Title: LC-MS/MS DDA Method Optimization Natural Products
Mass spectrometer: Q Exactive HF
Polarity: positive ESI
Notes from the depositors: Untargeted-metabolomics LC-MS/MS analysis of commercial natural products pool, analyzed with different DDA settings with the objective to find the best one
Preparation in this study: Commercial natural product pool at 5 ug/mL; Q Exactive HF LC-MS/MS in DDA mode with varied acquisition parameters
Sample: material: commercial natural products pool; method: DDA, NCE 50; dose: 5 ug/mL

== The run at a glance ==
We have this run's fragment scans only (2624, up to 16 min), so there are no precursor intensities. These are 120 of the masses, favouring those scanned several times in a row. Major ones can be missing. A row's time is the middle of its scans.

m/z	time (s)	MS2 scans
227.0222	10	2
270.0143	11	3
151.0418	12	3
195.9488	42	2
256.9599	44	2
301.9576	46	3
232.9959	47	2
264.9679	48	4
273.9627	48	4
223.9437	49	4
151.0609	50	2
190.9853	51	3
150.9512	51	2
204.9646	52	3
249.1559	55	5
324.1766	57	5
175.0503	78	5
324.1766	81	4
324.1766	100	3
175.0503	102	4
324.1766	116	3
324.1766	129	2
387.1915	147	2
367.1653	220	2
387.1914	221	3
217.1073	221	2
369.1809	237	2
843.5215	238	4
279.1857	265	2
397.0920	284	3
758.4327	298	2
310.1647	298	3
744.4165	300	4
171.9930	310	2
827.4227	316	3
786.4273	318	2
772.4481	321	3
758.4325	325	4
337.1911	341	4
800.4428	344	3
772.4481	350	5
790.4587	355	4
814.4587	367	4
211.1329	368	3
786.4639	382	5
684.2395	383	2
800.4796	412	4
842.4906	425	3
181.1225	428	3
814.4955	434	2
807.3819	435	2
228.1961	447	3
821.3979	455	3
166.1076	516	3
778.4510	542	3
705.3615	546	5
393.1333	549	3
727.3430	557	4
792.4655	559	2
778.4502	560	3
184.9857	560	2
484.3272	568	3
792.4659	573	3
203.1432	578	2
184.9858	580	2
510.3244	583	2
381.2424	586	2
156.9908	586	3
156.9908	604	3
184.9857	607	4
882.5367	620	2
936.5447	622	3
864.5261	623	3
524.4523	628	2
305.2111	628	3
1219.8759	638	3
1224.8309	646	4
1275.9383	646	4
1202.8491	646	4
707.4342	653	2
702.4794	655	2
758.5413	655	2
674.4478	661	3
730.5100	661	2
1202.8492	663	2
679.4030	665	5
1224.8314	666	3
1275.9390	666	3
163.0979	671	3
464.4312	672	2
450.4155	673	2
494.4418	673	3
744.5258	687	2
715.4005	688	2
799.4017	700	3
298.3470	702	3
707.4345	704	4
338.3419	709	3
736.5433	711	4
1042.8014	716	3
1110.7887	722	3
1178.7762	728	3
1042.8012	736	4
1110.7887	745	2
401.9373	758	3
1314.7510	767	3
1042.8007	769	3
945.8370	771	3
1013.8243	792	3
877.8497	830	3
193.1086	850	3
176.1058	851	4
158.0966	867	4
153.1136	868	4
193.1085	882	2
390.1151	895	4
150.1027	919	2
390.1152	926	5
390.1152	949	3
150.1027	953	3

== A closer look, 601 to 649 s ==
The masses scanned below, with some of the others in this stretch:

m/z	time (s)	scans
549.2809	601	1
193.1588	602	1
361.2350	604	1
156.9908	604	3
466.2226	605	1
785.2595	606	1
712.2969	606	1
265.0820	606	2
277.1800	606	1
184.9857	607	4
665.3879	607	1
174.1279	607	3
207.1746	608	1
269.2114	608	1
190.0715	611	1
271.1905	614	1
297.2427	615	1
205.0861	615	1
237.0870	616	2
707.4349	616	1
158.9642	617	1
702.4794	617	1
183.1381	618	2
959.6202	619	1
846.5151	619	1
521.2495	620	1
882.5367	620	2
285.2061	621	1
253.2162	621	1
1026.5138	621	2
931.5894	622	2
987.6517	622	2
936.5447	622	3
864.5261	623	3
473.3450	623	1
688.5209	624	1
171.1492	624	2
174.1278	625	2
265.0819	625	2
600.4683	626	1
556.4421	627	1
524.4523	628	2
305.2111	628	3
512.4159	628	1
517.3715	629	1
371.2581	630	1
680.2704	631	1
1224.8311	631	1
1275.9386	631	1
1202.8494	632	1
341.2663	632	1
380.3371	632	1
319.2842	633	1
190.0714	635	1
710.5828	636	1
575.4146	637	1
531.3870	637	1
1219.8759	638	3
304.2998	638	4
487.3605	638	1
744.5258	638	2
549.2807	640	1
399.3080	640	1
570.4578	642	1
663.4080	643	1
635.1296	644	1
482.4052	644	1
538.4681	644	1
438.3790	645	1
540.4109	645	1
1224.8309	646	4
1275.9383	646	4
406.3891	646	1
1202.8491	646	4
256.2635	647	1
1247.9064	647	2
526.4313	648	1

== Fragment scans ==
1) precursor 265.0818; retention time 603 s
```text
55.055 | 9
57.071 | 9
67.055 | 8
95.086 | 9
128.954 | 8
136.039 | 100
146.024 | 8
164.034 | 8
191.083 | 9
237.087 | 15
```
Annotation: Ion formula probably C12H13N2O5+. Possibly formed in the source. Estimated probability 0.74.
Peaks:
  55.055 = C4H7+
  57.071 = C4H9+
  67.055 = C5H7+
  136.039 = C7H6NO2+
  164.034 = C8H6NO3+
  191.083 = C10H11N2O2+
  237.087 = C11H13N2O4+

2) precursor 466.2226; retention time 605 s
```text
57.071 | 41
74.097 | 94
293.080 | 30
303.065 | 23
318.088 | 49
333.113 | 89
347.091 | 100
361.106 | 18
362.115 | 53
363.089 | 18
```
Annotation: Ion C27H32NO6+, likely [M+H]+ of C27H31NO6; structure open. A better scan would help confirm this. Estimated probability 0.83.
Peaks:
  57.071 = C4H9+
  74.097 = C4H12N+
  318.088 = C20H14O4+•
  333.113 = C21H17O4+
  362.115 = C22H18O5+•

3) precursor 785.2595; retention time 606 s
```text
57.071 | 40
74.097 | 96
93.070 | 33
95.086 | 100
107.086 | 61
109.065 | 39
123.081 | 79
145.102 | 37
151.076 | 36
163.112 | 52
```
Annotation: Ion formula probably C46H41O12+. Another ion of the same compound would help confirm this. Estimated probability 0.73.
Peaks:
  57.071 = C4H9+
  93.070 = C7H9+
  95.086 = C7H11+
  107.086 = C8H11+
  109.065 = C7H9O+
  123.081 = C8H11O+
  145.102 = C11H13+
  151.076 = C9H11O2+
  163.112 = C11H15O+

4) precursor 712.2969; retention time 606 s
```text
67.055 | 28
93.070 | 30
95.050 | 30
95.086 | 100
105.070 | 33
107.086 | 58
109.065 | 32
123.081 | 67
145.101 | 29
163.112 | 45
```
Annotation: Ion formula probably C37H46NO13+. Estimated probability 0.68.
Peaks:
  67.055 = C5H7+
  93.070 = C7H9+
  95.050 = C6H7O+
  95.086 = C7H11+
  105.070 = C8H9+
  107.086 = C8H11+
  109.065 = C7H9O+
  123.081 = C8H11O+
  145.101 = C11H13+
  163.112 = C11H15O+
Structure candidates for C37H45NO13 [M+H]+, most likely first:
  3-hydroxyrifamycin S, COC1C=COC2(C)Oc3c(C)c(O)c4c(c3C2=O)C(=O)C(=O)C(=C4O)NC(=O)C(C)=CC=CC(C)C(O)C(C)C(O)C(C)C(OC(C)=O)C1C: 0.10
  none of these: 0.90

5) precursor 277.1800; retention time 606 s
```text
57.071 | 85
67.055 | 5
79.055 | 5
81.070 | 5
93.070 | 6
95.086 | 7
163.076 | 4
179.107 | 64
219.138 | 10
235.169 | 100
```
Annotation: [M+H]+ of C17H24O3; a weak lead is (2,6-ditert-butyl-4-formylphenyl) acetate, CC(=O)Oc1c(C(C)(C)C)cc(C=O)cc1C(C)(C)C or something close to it. Estimated probability 0.50.
Peaks:
  57.071 = C4H9+
  67.055 = C5H7+
  79.055 = C6H7+
  81.070 = C6H9+
  93.070 = C7H9+
  95.086 = C7H11+
  163.076 = C10H11O2+
  179.107 = C11H15O2+
  219.138 = C14H19O2+
  235.169 = C15H23O2+
Structure candidates for C17H24O3 [M+H]+, most likely first:
  (2,6-ditert-butyl-4-formylphenyl) acetate, CC(=O)Oc1c(C(C)(C)C)cc(C=O)cc1C(C)(C)C: 0.35
  (2,4-ditert-butyl-6-formylphenyl) acetate, CC(=O)Oc1c(C=O)cc(C(C)(C)C)cc1C(C)(C)C: 0.05
  (3,6-ditert-butyl-2-formylphenyl) acetate, CC(=O)Oc1c(C(C)(C)C)ccc(C(C)(C)C)c1C=O: 0.03
  CC(=O)OC=C1C=C(C(C)(C)C)C(=O)C(C(C)(C)C)=C1: 0.03
  none of these: 0.54

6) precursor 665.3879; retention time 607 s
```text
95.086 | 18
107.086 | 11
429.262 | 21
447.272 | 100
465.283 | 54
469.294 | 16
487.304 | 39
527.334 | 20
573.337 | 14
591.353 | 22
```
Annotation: [M+Na]+ of C34H58O11; a weak lead is 3-O-Demethylmonensin B, CC1CC(C)C(O)(CO)OC1C1CC(C)C(C2(C)CCC(C3(C)CCC4(CC(O)C(C)C(C(C)C(O)C(C)C(=O)O)O4)O3)O2)O1 or something close to it. Estimated probability 0.50.
Peaks:
  95.086 = C7H11+
  107.086 = C8H11+
  429.262 = C24H38NaO5+
  447.272 = C24H40NaO6+
  465.283 = C24H42NaO7+
  469.294 = C27H42NaO5+
  487.304 = C27H44NaO6+
  527.334 = C30H48NaO6+
Structure candidates for C34H58O11 [M+Na]+, most likely first:
  3-O-Demethylmonensin B, CC1CC(C)C(O)(CO)OC1C1CC(C)C(C2(C)CCC(C3(C)CCC4(CC(O)C(C)C(C(C)C(O)C(C)C(=O)O)O4)O3)O2)O1: 0.28
  2-Demethylmonensin B, COC(CC(=O)O)C(C)C1OC2(CCC(C)(C3CCC(C)(C4OC(C5OC(O)(CO)C(C)CC5C)CC4C)O3)O2)CC(O)C1C: 0.03
  none of these: 0.69

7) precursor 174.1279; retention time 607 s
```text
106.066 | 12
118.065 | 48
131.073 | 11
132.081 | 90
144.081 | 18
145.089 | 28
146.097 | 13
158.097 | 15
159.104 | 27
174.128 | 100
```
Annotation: [M+H]+, C12H15N, CC1=CC(C)(C)Nc2ccccc21, 2,2,4-Trimethyl-1,2-dihydroquinoline [level 2]. Class: Organoheterocyclic compounds / Quinolines and derivatives.
Peaks:
  106.066 = C7H8N+
  118.065 = C8H8N+
  131.073 = C9H9N+•
  132.081 = C9H10N+
  144.081 = C10H10N+
  145.089 = C10H11N+•
  146.097 = C10H12N+
  158.097 = C11H12N+
  159.104 = C11H13N+•
  174.128 = C12H16N+ (precursor)

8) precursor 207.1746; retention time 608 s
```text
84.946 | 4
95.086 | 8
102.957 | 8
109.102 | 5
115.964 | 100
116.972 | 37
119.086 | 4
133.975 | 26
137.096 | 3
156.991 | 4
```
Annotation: Ion C14H23O+, likely [M+H]+ of C14H22O; structure open. Much of the strong signal is not assigned to this ion.

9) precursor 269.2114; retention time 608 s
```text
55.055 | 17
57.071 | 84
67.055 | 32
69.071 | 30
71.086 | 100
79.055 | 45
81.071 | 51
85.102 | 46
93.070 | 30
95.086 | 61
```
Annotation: Ion formula C16H29O3+; adduct and structure open. Estimated probability 1.00.
Peaks:
  55.055 = C4H7+
  57.071 = C4H9+
  67.055 = C5H7+
  69.071 = C5H9+
  71.086 = C5H11+
  79.055 = C6H7+
  81.071 = C6H9+
  85.102 = C6H13+
  93.070 = C7H9+
  95.086 = C7H11+

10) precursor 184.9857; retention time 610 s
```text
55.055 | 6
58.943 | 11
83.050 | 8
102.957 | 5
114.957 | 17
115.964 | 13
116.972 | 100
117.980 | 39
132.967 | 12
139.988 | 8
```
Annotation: Likely inorganic or metal-containing ion. Estimated probability 0.80.

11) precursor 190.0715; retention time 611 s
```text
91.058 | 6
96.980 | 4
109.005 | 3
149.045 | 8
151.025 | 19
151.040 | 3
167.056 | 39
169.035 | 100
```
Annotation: Likely siloxane background ion. Estimated probability 0.95.

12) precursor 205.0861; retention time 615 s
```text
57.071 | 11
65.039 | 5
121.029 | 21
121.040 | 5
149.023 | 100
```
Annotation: Tentatively Monobutyl phthalate, CCCCOC(=O)c1ccccc1C(=O)O (C12H14O4, [M+H-H2O]+). Estimated probability 0.70. Likely class: Benzene and substituted derivatives.
Peaks:
  57.071 = C4H9+
  65.039 = C5H5+
  121.029 = C7H5O2+
  149.023 = C8H5O3+
Structure candidates for C12H14O4 [M+H-H2O]+, most likely first:
  Monobutyl phthalate, CCCCOC(=O)c1ccccc1C(=O)O: 0.70
  none of these: 0.30

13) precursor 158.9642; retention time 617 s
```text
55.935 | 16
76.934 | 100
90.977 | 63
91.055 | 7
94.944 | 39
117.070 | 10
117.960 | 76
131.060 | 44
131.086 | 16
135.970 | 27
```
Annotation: Likely salt cluster ion. Estimated probability 0.80.

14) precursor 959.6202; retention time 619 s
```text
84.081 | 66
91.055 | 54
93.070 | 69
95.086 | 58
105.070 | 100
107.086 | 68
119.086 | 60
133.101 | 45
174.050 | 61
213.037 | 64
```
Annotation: Ion C53H87N2O13+, likely [M+NH4]+ of C53H83NO13; structure open. Estimated probability 0.96.
Peaks:
  84.081 = C5H10N+
  91.055 = C7H7+
  93.070 = C7H9+
  95.086 = C7H11+
  105.070 = C8H9+
  107.086 = C8H11+
  119.086 = C9H11+
  133.101 = C10H13+
Structure candidates for C53H83NO13 [M+NH4]+, most likely first:
  COC1CC2CCC(C)C(O)(O2)C(=O)C(=O)N2CCCCC2C(=O)OC(C(C)CC2CCC(OC)C(OC)C2)CC(=O)C(C)C=C(C)C(OC)C(OC)C(=O)C(C)CC(C)C=CC=CC=C1C: 0.05
  COC1CC(CC(C)C2CC(=O)C(C)C=C(C)C(O)C(OC)C(=O)C(C)CC(C)C=CC=CC=C(C)C(OC(C)C)CC3CCC(C)C(O)(O3)C(=O)C(=O)N3CCCCC3C(=O)O2)CCC1O: 0.05
  COC1CC(CC(C)C2CC(=O)C(C)C=C(C)C(O)C(OC)C(=O)C(C)CC(C)C=CC=CC=C(C)C(C)CC3CCC(C)C(O)(O3)C(=O)C(=O)N3CCCCC3C(=O)O2)CCC1OCCO: 0.04
  CCOC1CCC(CC(C)C2CC(=O)C(C)C=C(C)C(O)C(OC)C(=O)C(C)CC(C)C=CC=CC=C(C)C(OC)CC3CCC(C)C(O)(O3)C(=O)C(=O)N3CCCCC3C(=O)O2)CC1OC: 0.04
  none of these: 0.82

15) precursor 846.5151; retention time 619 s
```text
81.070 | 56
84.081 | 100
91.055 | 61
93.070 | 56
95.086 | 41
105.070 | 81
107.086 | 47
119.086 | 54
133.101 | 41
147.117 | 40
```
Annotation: By mass alone: 147.117 C11H15+, 133.101 C10H13+, 119.086 C9H11+, 107.086 C8H11+, 105.070 C8H9+, 95.086 C7H11+, 93.070 C7H9+, 91.055 C7H7+, 84.081 C5H10N+, 81.070 C6H9+. Possible markers: 91.055 (benzyl or tropylium), 84.081 (lysine or pipecolate immonium).

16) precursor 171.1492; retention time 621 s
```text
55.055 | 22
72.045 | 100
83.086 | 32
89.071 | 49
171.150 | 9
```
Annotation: Ion C9H19N2O+, likely [M+H]+ of C9H18N2O; structure open. Estimated probability 0.89.
Peaks:
  55.055 = C4H7+
  72.045 = C3H6NO+
  83.086 = C6H11+
  89.071 = C3H9N2O+
  171.150 = C9H19N2O+ (precursor)
Structure candidates for C9H18N2O [M+H]+, most likely first:
  3-Cyclohexyl-1,1-dimethylurea, CN(C)C(=O)NC1CCCCC1: 0.15
  none of these: 0.85

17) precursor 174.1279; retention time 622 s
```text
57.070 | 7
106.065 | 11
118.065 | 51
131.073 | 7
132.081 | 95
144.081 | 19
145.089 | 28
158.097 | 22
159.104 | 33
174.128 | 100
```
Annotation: Putatively 2,2,4-Trimethyl-1,2-dihydroquinoline (C12H15N, [M+H]+): c1ccc2c(c1)C(C)=CC(C)(C)N2. Compound class: Organoheterocyclic compounds > Quinolines and derivatives.
Peaks:
  57.070 = C4H9+
  106.065 = C7H8N+
  118.065 = C8H8N+
  132.081 = C9H10N+
  144.081 = C10H10N+
  145.089 = C10H11N+•
  158.097 = C11H12N+
  159.104 = C11H13N+•
  174.128 = C12H16N+ (precursor)

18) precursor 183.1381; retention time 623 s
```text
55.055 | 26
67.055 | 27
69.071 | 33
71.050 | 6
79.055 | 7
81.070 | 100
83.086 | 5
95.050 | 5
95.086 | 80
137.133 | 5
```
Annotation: Ion C11H19O2+, likely [M+H]+ of C11H18O2; structure open. Estimated probability 0.85.
Peaks:
  55.055 = C4H7+
  67.055 = C5H7+
  69.071 = C5H9+
  71.050 = C4H7O+
  79.055 = C6H7+
  81.070 = C6H9+
  83.086 = C6H11+
  95.050 = C6H7O+
  95.086 = C7H11+
  137.133 = C10H17+

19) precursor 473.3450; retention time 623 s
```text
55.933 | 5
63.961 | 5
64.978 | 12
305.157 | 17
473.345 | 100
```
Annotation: Ion formula probably C24H50NaO7+.

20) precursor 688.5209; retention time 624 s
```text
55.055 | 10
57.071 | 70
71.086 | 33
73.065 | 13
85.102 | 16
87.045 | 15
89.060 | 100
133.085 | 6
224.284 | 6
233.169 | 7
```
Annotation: [M+NH4]+ of C34H70O12; a weak lead is CCCCCCCCCCCCOCCOCCOCCOCCOCCOCCOCCOCCOCCOCCOCCO or something close to it. Estimated probability 0.55. Likely class: Organooxygen compounds.
Peaks:
  55.055 = C4H7+
  57.071 = C4H9+
  71.086 = C5H11+
  73.065 = C4H9O+
  85.102 = C6H13+
  87.045 = C4H7O2+
  89.060 = C4H9O2+
  133.085 = C6H13O3+

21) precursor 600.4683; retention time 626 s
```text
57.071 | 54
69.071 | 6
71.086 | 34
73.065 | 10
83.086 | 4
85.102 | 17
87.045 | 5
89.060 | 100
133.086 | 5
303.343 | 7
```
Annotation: [M+NH4]+ of C30H62O10; probably Polidocanol, CCCCCCCCCCCCOCCOCCOCCOCCOCCOCCOCCOCCOCCO or a near isomer. Estimated probability 0.88. Likely class: Organooxygen compounds.
Peaks:
  57.071 = C4H9+
  69.071 = C5H9+
  71.086 = C5H11+
  73.065 = C4H9O+
  85.102 = C6H13+
  87.045 = C4H7O2+
  89.060 = C4H9O2+
  133.086 = C6H13O3+

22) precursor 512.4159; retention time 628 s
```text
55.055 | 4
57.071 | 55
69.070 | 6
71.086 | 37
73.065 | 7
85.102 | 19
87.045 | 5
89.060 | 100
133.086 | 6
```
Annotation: [M+NH4]+ of C26H54O8; a weak lead is Dodecylheptaglycol, CCCCCCCCCCCCOCCOCCOCCOCCOCCOCCOCCO or something close to it. Estimated probability 0.54. Likely class: Organooxygen compounds.
Peaks:
  57.071 = C4H9+
  69.070 = C5H9+
  71.086 = C5H11+
  73.065 = C4H9O+
  85.102 = C6H13+
  87.045 = C4H7O2+
  89.060 = C4H9O2+
  133.086 = C6H13O3+

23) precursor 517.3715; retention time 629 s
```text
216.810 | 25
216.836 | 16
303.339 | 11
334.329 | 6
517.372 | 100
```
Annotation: Comes out with scan 22, and together they fit one molecule, C26H54O8, as [M+NH4]+ there and [M+Na]+ here. The ion is then C26H54NaO8+.

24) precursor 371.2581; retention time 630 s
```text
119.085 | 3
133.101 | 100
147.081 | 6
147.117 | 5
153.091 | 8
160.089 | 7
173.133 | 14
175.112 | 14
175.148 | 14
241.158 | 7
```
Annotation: Ion formula C24H35O3+; adduct and structure open. Estimated probability 0.99.
Peaks:
  133.101 = C10H13+
  147.081 = C10H11O+
  147.117 = C11H15+
  153.091 = C9H13O2+
  173.133 = C13H17+
  175.112 = C12H15O+
  175.148 = C13H19+
  241.158 = C17H21O+
Structure candidates for C24H34O3 [M+H]+, most likely first:
  CCCC(=O)OC(=O)C=C(C)C=CC=C(C)C=CC1=C(C)CCCC1(C)C: 0.15
  none of these: 0.85

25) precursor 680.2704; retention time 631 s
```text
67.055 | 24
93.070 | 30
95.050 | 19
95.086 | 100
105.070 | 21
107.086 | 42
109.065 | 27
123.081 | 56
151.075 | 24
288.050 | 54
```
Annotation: Ion formula C36H42NO12+; adduct and structure open. Estimated probability 0.92.
Peaks:
  67.055 = C5H7+
  93.070 = C7H9+
  95.050 = C6H7O+
  95.086 = C7H11+
  105.070 = C8H9+
  107.086 = C8H11+
  109.065 = C7H9O+
  123.081 = C8H11O+
  151.075 = C9H11O2+
  288.050 = C14H10NO6+

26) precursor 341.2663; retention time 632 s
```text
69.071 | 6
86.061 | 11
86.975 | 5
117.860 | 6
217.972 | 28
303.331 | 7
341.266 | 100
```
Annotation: Ion formula C18H38NaO4+; adduct and structure open. Another ion of the same compound would help confirm this.

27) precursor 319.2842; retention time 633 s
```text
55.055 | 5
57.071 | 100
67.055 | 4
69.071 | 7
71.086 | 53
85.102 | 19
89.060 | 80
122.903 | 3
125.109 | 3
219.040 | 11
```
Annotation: Triethylene Glycol Monododecyl Ether, C18H38O4, [M+H]+, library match (level 2). SMILES CCCCCCCCCCCCOCCOCCOCCO Chain, branch and double-bond positions are not determined.
Peaks:
  57.071 = C4H9+
  69.071 = C5H9+
  71.086 = C5H11+
  85.102 = C6H13+

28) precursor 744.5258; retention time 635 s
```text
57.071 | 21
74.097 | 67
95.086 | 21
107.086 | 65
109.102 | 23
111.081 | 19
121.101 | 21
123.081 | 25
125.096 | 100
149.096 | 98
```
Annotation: Ion formula C40H74NO11+; adduct and structure open. Estimated probability 0.97.
Peaks:
  57.071 = C4H9+
  95.086 = C7H11+
  107.086 = C8H11+
  109.102 = C8H13+
  111.081 = C7H11O+
  121.101 = C9H13+
  123.081 = C8H11O+
  125.096 = C8H13O+
  149.096 = C10H13O+

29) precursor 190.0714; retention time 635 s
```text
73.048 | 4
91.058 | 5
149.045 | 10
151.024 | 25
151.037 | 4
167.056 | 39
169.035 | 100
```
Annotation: Likely siloxane background ion. Estimated probability 0.95.

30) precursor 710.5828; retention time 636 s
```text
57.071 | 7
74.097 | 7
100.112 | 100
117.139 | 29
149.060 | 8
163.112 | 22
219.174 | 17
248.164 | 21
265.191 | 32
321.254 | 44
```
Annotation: Ion formula probably C44H76N3O4+. Estimated probability 0.53.
Peaks:
  57.071 = C4H9+
  74.097 = C4H12N+
  100.112 = C6H14N+
  117.139 = C6H17N2+
  149.060 = C9H9O2+
  163.112 = C11H15O+
  219.174 = C15H23O+
  248.164 = C15H22NO2+
  265.191 = C15H25N2O2+
  321.254 = C19H33N2O2+

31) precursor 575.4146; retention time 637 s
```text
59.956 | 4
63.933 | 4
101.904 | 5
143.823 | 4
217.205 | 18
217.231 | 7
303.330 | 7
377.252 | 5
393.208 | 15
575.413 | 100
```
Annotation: Ion formula probably C29H60NaO9+. Another ion of the same compound would help confirm this.

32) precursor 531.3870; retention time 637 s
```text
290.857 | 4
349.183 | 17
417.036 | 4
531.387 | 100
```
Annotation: Ion formula probably C27H56NaO8+. Estimated probability 0.59. Likely class: Organooxygen compounds.
Peaks:
  349.183 = C14H30NaO8+
  531.387 = C27H56NaO8+ (precursor)

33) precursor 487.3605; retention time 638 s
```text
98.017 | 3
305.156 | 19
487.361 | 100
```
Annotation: Ion formula probably C25H52NaO7+. Another ion of the same compound would help confirm this.

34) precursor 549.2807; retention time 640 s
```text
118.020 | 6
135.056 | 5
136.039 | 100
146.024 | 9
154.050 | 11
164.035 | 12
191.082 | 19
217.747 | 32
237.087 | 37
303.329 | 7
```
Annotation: Antimycin A, CCCCCCC1C(=O)OC(C)C(NC(=O)c2cccc(NC=O)c2O)C(=O)OC(C)C1OC(=O)CC(C)C or a close isomer (C28H40N2O9, [M+H]+). Estimated probability 0.93. Likely class: Benzene and substituted derivatives.
Peaks:
  135.056 = C7H7N2O+
  136.039 = C7H6NO2+
  154.050 = C7H8NO3+
  164.035 = C8H6NO3+
  191.082 = C10H11N2O2+
  237.087 = C11H13N2O4+
Structure candidates for C28H40N2O9 [M+H]+, most likely first:
  Antimycin A, CCCCCCC1C(=O)OC(C)C(NC(=O)c2cccc(NC=O)c2O)C(=O)OC(C)C1OC(=O)CC(C)C: 0.26
  Antimycin A1a, CCCCCCC1C(=O)OC(C)C(NC(=O)c2cccc(NC=O)c2O)C(=O)OC(C)C1OC(=O)C(C)CC: 0.07
  CCCCCCC1C(=O)OC(C)C(NC(=O)c2cccc(NC=O)c2O)C(=O)OC(C)C1CC(C)CC(=O)O: 0.04
  CCCCCCC(=O)OC1C(C)OC(=O)C(NC(=O)c2cccc(NC=O)c2O)C(C)OC(=O)C1CCCC: 0.03
  none of these: 0.60

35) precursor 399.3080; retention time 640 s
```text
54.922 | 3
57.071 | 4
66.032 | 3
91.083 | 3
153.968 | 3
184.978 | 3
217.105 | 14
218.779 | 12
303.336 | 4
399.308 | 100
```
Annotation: Ion formula C21H44NaO5+; adduct and structure open. Another ion of the same compound would help confirm this.

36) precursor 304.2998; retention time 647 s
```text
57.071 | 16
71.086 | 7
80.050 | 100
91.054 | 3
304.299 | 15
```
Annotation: [M]+ of C21H38N; a weak lead is Cetylpyridinium, CCCCCCCCCCCCCCCC[n+]1ccccc1 or something close to it. Estimated probability 0.57. Likely class: Pyridines and derivatives.
Peaks:
  57.071 = C4H9+
  71.086 = C5H11+
  80.050 = C5H6N+
  304.299 = C21H38N+ (precursor)

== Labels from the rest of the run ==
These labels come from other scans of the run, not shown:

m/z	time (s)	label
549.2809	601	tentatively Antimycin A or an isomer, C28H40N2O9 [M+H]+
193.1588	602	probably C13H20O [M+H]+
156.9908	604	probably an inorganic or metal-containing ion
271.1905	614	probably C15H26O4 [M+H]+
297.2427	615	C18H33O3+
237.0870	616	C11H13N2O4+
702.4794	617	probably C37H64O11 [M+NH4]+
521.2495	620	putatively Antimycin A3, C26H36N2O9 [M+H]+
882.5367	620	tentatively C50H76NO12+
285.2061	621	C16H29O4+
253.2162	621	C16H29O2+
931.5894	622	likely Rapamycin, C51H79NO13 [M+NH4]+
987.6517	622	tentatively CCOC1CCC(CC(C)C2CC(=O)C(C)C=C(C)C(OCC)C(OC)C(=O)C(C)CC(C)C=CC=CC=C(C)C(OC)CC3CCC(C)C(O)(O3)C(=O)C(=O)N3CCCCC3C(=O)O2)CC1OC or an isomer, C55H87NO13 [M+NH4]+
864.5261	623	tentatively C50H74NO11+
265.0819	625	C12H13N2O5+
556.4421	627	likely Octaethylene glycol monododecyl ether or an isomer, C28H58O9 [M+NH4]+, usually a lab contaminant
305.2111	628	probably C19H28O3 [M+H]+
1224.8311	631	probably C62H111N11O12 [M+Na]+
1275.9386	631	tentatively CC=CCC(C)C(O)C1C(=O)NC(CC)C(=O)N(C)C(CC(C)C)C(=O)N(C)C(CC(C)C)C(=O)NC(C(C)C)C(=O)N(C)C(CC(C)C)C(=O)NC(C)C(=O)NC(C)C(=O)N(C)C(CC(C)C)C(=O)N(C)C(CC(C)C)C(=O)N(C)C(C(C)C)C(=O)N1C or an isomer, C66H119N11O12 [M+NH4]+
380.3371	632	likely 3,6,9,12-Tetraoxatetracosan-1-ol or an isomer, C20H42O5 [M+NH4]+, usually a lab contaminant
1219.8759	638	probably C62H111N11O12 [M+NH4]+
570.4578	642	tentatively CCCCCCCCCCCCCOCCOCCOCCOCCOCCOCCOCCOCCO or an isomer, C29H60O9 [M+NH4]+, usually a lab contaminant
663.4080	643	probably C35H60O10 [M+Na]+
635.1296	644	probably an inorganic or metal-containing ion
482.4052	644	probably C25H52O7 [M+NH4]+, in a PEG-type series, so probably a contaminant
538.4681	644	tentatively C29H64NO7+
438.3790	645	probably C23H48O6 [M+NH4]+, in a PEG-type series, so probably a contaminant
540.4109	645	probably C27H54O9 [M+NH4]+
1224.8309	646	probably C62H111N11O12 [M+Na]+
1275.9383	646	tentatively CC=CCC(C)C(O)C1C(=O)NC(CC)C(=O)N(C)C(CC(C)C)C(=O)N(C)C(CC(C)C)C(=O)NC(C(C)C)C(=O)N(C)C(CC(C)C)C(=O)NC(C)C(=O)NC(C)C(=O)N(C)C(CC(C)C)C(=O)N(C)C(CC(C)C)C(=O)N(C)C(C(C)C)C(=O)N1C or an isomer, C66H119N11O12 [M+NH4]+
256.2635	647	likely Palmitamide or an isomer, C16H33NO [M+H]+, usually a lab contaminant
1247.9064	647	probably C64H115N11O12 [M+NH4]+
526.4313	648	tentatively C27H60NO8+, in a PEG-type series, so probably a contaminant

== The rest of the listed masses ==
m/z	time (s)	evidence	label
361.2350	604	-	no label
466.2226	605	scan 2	probably C27H31NO6 [M+H]+
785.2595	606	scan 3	tentatively C46H41O12+
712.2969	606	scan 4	tentatively C37H46NO13+
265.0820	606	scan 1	tentatively C12H13N2O5+
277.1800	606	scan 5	tentatively (2,6-ditert-butyl-4-formylphenyl) acetate or an isomer, C17H24O3 [M+H]+, usually a lab contaminant
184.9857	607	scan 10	probably an inorganic or metal-containing ion
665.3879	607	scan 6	tentatively 3-O-Demethylmonensin B or an isomer, C34H58O11 [M+Na]+
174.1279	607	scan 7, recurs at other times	putatively 2,2,4-Trimethyl-1,2-dihydroquinoline, C12H15N [M+H]+, usually a lab contaminant (perhaps background, or a peak's tail)
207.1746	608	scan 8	probably C14H22O [M+H]+ (the spectrum may be mixed)
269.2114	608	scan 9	C16H29O3+
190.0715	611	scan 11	probably a siloxane background ion
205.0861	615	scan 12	tentatively Monobutyl phthalate, C12H14O4 [M+H-H2O]+, usually a lab contaminant
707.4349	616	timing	probably [M+Na]+ of the molecule that gives 702.4794 (C37H64O11)
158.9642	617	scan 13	probably a salt cluster ion
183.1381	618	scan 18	probably C11H18O2 [M+H]+
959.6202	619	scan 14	probably C53H83NO13 [M+NH4]+
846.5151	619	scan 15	no label
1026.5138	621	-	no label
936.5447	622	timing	probably [M+Na]+ of the molecule that gives 931.5894 (likely Rapamycin)
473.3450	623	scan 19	tentatively C24H50NaO7+
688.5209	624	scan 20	tentatively CCCCCCCCCCCCOCCOCCOCCOCCOCCOCCOCCOCCOCCOCCOCCO or an isomer, C34H70O12 [M+NH4]+, usually a lab contaminant
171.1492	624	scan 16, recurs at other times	probably C9H18N2O [M+H]+ (perhaps background, or a peak's tail)
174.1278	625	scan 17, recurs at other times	putatively 2,2,4-Trimethyl-1,2-dihydroquinoline, C12H15N [M+H]+, usually a lab contaminant (perhaps background, or a peak's tail)
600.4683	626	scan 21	likely Polidocanol or an isomer, C30H62O10 [M+NH4]+, usually a lab contaminant
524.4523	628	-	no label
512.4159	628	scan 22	tentatively Dodecylheptaglycol or an isomer, C26H54O8 [M+NH4]+, usually a lab contaminant
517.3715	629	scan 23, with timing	probably [M+Na]+ of the molecule that gives 512.4159 (tentatively Dodecylheptaglycol or an isomer), usually a lab contaminant
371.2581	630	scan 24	C24H35O3+
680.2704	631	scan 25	C36H42NO12+
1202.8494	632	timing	probably [M+H]+ of the molecule that gives 1224.8311 (C62H111N11O12)
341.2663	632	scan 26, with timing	probably [M+Na]+ of the molecule that gives 319.2842 (putatively Triethylene Glycol Monododecyl Ether or an isomer), usually a lab contaminant
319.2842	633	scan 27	putatively Triethylene Glycol Monododecyl Ether or an isomer, C18H38O4 [M+H]+, usually a lab contaminant
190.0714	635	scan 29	probably a siloxane background ion
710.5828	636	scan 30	tentatively C44H76N3O4+
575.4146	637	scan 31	tentatively C29H60NaO9+
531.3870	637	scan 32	tentatively C27H56NaO8+
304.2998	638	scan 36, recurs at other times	tentatively Cetylpyridinium or an isomer, C21H38N [M]+, usually a lab contaminant (perhaps background, or a peak's tail)
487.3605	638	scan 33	tentatively C25H52NaO7+
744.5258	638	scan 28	C40H74NO11+
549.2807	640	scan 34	Antimycin A or an isomer, C28H40N2O9 [M+H]+
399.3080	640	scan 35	probably C21H44NaO5+
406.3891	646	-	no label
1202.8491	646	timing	probably [M+H]+ of the molecule that gives 1224.8309 (C62H111N11O12)

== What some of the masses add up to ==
- At 617 s, 2 masses probably come from one molecule, C37H64O11: 702.4794 [M+NH4]+ and 707.4349 [M+Na]+.
- At 622 s, 2 masses probably come from one molecule, likely Rapamycin (C51H79NO13): 931.5894 [M+NH4]+ and 936.5447 [M+Na]+.
- At 628 s, 2 masses probably come from one molecule, tentatively Dodecylheptaglycol or an isomer (C26H54O8), usually a lab contaminant: 512.4159 [M+NH4]+ and 517.3715 [M+Na]+.
- At 631 s, 2 masses probably come from one molecule, C62H111N11O12: 1224.8311 [M+Na]+ and 1202.8494 [M+H]+.
- At 633 s, 2 masses probably come from one molecule, putatively Triethylene Glycol Monododecyl Ether or an isomer (C18H38O4), usually a lab contaminant: 319.2842 [M+H]+ and 341.2663 [M+Na]+.
- At 646 s, 2 masses probably come from one molecule, C62H111N11O12: 1224.8309 [M+Na]+ and 1202.8491 [M+H]+.